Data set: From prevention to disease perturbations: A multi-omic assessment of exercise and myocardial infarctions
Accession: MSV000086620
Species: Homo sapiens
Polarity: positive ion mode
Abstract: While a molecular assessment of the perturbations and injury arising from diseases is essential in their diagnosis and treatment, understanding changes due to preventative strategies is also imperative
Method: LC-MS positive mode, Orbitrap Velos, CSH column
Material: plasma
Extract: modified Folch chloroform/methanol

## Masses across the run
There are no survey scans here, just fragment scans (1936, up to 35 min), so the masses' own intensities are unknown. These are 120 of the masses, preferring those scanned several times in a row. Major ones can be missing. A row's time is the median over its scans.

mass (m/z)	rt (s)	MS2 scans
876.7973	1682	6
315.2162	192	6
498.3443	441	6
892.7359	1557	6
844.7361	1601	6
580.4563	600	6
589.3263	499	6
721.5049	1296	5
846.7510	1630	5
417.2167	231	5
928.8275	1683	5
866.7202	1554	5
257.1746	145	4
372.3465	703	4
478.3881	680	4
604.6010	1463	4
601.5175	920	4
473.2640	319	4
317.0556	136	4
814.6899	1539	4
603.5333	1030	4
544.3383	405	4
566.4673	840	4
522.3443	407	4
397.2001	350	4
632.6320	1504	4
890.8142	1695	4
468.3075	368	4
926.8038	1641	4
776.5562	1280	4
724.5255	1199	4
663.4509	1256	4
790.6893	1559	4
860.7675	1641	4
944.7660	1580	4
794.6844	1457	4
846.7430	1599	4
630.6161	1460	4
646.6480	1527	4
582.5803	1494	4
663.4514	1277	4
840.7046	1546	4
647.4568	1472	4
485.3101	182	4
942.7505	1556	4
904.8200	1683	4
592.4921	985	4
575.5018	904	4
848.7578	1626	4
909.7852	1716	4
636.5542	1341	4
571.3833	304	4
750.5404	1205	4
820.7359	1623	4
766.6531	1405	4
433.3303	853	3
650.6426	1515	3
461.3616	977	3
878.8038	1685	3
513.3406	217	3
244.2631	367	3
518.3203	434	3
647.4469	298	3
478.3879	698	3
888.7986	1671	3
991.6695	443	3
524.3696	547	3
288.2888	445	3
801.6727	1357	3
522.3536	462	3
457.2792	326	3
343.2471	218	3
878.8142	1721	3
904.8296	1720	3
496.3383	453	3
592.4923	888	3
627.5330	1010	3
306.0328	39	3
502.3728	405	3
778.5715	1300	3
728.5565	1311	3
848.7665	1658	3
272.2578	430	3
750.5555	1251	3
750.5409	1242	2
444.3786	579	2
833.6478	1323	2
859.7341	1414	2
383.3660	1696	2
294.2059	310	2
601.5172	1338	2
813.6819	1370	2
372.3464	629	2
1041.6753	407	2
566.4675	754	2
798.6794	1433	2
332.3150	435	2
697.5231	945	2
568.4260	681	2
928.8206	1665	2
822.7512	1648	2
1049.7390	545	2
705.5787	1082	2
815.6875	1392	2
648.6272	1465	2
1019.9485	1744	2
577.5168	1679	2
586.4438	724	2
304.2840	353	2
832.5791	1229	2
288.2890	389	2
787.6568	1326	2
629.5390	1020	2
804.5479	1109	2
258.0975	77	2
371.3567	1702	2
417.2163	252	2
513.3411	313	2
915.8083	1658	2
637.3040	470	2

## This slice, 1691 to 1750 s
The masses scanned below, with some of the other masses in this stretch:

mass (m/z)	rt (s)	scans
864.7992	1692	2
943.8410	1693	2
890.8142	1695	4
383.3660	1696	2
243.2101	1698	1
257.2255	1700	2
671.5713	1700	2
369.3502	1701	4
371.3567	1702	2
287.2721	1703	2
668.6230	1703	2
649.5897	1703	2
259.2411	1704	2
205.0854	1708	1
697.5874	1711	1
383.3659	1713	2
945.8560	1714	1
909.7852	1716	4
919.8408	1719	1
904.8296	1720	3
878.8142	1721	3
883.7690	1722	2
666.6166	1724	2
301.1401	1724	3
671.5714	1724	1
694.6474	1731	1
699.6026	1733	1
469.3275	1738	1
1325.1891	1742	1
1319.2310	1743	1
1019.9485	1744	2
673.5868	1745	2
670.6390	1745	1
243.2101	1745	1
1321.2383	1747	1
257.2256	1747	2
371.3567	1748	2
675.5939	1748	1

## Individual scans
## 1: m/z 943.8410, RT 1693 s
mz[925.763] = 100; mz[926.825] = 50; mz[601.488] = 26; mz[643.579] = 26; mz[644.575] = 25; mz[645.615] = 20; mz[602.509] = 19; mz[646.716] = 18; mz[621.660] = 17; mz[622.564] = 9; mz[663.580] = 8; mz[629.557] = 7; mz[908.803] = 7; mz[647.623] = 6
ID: Best ion formula, uncertain: C59H111N2O6+. Another ion of the same compound would help confirm this.

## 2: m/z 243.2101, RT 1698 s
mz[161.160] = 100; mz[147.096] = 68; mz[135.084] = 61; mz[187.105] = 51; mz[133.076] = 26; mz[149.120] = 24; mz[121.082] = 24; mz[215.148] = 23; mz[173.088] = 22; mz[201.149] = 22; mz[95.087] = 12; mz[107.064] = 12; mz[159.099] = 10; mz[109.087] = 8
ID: Composition C18H27+; not identified further. This scan alone may not settle the call. Some main peaks are unassigned, so the spectrum may be mixed.

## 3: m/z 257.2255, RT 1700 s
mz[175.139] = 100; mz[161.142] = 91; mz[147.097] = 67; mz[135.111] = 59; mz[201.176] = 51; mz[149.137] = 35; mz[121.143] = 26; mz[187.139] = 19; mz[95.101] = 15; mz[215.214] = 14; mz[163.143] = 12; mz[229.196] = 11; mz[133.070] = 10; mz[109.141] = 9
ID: Composition C19H29+; not identified further. This scan alone may not settle the call. Some main peaks are unassigned, so the spectrum may be mixed.

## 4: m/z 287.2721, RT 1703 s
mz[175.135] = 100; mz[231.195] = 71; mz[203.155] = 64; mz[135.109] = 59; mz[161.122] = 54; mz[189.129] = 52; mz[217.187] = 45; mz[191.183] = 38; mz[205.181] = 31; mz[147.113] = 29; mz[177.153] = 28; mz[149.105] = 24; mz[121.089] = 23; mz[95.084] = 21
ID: Composition C21H35+; not identified further. This scan alone may not settle the call. Some main peaks are unassigned, so the spectrum may be mixed.

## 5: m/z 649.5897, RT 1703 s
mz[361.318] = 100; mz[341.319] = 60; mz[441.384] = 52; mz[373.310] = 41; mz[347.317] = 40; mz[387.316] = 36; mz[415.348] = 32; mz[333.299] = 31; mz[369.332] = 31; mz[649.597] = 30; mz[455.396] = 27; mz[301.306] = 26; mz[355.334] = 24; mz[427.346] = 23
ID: Best ion formula, uncertain: C45H77O2+. This scan alone may not settle the call. Some main peaks are unassigned, so the spectrum may be mixed.

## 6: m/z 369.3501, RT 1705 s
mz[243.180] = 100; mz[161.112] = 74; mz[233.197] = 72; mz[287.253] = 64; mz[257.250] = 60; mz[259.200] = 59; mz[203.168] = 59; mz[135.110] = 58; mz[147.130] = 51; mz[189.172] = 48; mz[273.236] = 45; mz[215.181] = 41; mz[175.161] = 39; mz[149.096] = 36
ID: Best ion formula, uncertain: C27H45+. This scan alone may not settle the call. Some main peaks are unassigned, so the spectrum may be mixed.

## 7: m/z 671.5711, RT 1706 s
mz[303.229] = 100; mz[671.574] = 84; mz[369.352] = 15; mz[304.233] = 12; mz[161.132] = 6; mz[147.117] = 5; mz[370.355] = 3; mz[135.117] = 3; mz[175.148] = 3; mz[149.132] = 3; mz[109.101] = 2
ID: C45H76O2, [M+Na]+: CE 18:2 or an isomer (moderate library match).
Annotated peaks:
  161.132 C12H17+
  303.229 C18H32NaO2+
  369.352 C27H45+
  671.574 C45H76NaO2+ precursor

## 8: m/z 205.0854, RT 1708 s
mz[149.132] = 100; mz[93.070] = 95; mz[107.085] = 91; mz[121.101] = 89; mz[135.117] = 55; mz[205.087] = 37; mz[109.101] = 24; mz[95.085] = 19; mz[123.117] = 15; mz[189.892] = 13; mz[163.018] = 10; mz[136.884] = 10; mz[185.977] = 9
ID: Composition C12H13O3+; not identified further. (p = 0.97).
Annotated peaks:
  93.070 C7H9+ (C5H4O3 lost)
  107.085 C8H11+ (C4H2O3 lost)
  121.101 C9H13+ (C3O3 lost)
  205.087 C12H13O3+ precursor

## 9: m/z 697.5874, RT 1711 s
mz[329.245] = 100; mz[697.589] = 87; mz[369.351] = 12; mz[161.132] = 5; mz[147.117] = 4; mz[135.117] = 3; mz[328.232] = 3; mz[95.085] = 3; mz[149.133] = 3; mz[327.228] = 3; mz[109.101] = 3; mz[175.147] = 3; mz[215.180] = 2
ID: C47H78NaO2+; most likely C47H78O2 as [M+Na]+. No structure assigned. (p = 0.95).
Annotated peaks:
  147.117 C11H15+
  161.132 C12H17+
  329.245 C20H34NaO2+
  369.351 C27H45+
  697.589 C47H78NaO2+ precursor

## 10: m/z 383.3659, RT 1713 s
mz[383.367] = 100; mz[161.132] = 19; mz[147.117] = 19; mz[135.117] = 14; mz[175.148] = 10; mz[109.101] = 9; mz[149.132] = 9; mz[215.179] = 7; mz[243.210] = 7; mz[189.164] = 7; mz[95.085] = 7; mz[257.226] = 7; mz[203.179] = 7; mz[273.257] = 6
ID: Composition C28H47+; not identified further. (p = 1.00). Likely class: Steroids and steroid derivatives.
Annotated peaks:
  95.085 C7H11+
  109.101 C8H13+
  135.117 C10H15+
  147.117 C11H15+
  149.132 C11H17+
  161.132 C12H17+
  175.148 C13H19+
  189.164 C14H21+ (C14H26 lost)
  203.179 C15H23+ (C13H24 lost)
  215.179 C16H23+ (C12H24 lost)
  243.210 C18H27+ (C10H20 lost)
  257.226 C19H29+ (C9H18 lost)
  273.257 C20H33+ (C8H14 lost)
  383.367 C28H47+ precursor

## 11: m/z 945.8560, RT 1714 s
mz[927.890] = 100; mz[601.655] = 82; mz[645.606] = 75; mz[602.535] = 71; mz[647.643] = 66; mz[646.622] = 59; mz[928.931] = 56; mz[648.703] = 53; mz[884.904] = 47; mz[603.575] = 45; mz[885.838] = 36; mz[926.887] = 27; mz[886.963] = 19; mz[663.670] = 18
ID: Best ion formula, uncertain: C59H113N2O6+. Another ion of the same compound would help confirm this.

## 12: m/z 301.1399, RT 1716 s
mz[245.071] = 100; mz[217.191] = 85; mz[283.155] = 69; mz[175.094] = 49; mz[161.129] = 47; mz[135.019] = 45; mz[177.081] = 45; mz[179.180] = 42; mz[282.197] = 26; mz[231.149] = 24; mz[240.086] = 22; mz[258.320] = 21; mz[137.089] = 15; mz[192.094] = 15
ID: Best ion formula, uncertain: C16H22NaO4+. This scan alone may not settle the call.

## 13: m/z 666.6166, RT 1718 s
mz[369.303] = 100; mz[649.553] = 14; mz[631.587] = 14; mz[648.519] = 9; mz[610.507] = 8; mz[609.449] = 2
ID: Composition C45H80NO2+; not identified further. This scan alone may not settle the call. (p = 0.97).
Annotated peaks:
  369.303 C25H39NO+•

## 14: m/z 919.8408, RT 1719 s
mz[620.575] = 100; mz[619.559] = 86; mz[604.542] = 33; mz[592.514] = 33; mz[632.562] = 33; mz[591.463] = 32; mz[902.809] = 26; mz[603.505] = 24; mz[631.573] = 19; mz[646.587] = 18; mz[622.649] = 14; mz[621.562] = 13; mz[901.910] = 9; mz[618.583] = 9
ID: Best ion formula, uncertain: C57H111N2O6+. This scan alone may not settle the call. (p = 0.78).
Annotated peaks:
  592.514 C36H68N2O4+•
  604.542 C39H72O4+•
  618.583 C40H76NO3+
  619.559 C35H75N2O6+
  622.649 C41H84NO2+
  632.562 C40H74NO4+

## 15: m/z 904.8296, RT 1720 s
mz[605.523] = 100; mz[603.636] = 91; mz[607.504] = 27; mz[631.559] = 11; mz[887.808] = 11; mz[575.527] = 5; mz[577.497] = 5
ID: Best ion formula, uncertain: C57H110NO6+. This scan alone may not settle the call. Some main peaks are unassigned, so the spectrum may be mixed.

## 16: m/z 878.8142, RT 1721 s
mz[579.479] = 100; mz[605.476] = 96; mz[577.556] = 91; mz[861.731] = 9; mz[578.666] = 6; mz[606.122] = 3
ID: Best ion formula, uncertain: C55H108NO6+. This scan alone may not settle the call. Some main peaks are unassigned, so the spectrum may be mixed.

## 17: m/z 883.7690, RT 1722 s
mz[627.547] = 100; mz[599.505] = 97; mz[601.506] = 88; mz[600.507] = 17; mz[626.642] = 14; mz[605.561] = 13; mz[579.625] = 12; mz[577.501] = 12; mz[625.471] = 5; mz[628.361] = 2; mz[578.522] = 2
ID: Composition C55H104NaO6+; not identified further. This scan alone may not settle the call.

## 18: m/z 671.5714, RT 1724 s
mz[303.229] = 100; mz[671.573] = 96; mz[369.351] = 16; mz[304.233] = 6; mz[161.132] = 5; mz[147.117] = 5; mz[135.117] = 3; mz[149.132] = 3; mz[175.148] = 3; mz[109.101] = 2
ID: C45H76O2, [M+Na]+: CE 18:2 or an isomer (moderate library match).
Annotated peaks:
  161.132 C12H17+
  303.229 C18H32NaO2+
  369.351 C27H45+
  671.573 C45H76NaO2+ precursor

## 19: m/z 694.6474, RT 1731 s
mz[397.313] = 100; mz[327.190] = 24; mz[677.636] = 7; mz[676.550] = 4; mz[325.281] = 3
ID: Best ion formula, uncertain: C47H84NO2+. This scan alone may not settle the call.

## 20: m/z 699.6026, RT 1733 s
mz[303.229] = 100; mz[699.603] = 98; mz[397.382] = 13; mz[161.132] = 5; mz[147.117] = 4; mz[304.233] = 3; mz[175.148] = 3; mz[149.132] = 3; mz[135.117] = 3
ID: Likely SE 29:1/18:2, CCCCCC=CCC=CCCCCCCCC(=O)OC1CCC2(C)C(=CCC3C2CCC2(C)C(C(C)CCC(CC)C(C)C)CCC32)C1 or a close isomer (C47H80O2, [M+Na]+). (p = 0.79).
Annotated peaks:
  147.117 C11H15+
  161.132 C12H17+
  303.229 C18H32NaO2+
  397.382 C29H49+
  699.603 C47H80NaO2+ precursor

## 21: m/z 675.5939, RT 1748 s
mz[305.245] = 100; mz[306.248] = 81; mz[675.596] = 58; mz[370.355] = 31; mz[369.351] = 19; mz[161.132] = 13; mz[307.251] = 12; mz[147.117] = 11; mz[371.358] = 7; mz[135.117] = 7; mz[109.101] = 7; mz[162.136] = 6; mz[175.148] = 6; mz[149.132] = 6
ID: A weak lead: CE 18:1, C45H78O2, [M+Na]+. The selected precursor is its M+2 isotope peak. (p = 0.55)

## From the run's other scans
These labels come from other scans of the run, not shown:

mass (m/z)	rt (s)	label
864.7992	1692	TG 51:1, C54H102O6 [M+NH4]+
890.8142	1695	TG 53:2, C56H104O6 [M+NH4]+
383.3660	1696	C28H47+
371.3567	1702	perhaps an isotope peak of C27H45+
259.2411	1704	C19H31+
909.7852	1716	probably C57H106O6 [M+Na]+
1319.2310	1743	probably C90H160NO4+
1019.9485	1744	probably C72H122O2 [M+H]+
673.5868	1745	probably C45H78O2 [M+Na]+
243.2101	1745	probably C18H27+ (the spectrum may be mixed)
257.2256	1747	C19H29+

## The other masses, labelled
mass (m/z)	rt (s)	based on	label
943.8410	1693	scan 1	tentatively C59H111N2O6+
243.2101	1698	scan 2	probably C18H27+ (the spectrum may be mixed)
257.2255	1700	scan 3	probably C19H29+ (the spectrum may be mixed)
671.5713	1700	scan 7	tentatively CE 18:2 or an isomer, C45H76O2 [M+Na]+
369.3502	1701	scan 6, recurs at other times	tentatively C27H45+ (the spectrum may be mixed) (perhaps background, or a peak's tail)
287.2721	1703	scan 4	probably C21H35+ (the spectrum may be mixed)
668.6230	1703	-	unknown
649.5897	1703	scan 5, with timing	probably [M+H]+ of the molecule that gives 671.5713 (tentatively CE 18:2 or an isomer)
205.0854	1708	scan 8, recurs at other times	C12H13O3+ (perhaps background, or a peak's tail)
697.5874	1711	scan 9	probably C47H78O2 [M+Na]+
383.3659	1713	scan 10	C28H47+
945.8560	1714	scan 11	tentatively C59H113N2O6+
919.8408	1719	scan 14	tentatively C57H111N2O6+
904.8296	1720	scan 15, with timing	probably [M+NH4]+ of the molecule that gives 909.7852 (C57H106O6)
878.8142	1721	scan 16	tentatively C55H108NO6+ (the spectrum may be mixed)
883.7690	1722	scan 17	probably C55H104NaO6+
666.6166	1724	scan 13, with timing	probably [M+NH4]+ of the molecule that gives 671.5714 (tentatively CE 18:2 or an isomer)
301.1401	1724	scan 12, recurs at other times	tentatively C16H22NaO4+ (perhaps background, or a peak's tail)
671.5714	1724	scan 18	tentatively CE 18:2 or an isomer, C45H76O2 [M+Na]+
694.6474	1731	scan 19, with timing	probably [M+NH4]+ of the molecule that gives 699.6026 (likely SE 29:1/18:2 or an isomer)
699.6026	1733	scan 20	likely SE 29:1/18:2 or an isomer, C47H80O2 [M+Na]+
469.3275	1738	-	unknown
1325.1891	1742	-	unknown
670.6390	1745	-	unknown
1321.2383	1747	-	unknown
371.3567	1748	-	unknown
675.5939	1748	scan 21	perhaps an isotope peak of C45H78NaO2+

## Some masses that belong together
- At 1700 s, 2 masses probably come from one molecule, tentatively CE 18:2 or an isomer (C45H76O2): 671.5713 [M+Na]+ and 649.5897 [M+H]+.
- At 1716 s, 2 masses probably come from one molecule, C57H106O6: 909.7852 [M+Na]+ and 904.8296 [M+NH4]+.
- At 1724 s, 2 masses probably come from one molecule, tentatively CE 18:2 or an isomer (C45H76O2): 671.5714 [M+Na]+ and 666.6166 [M+NH4]+.
- At 1733 s, 2 masses probably come from one molecule, likely SE 29:1/18:2 or an isomer (C47H80O2): 699.6026 [M+Na]+ and 694.6474 [M+NH4]+.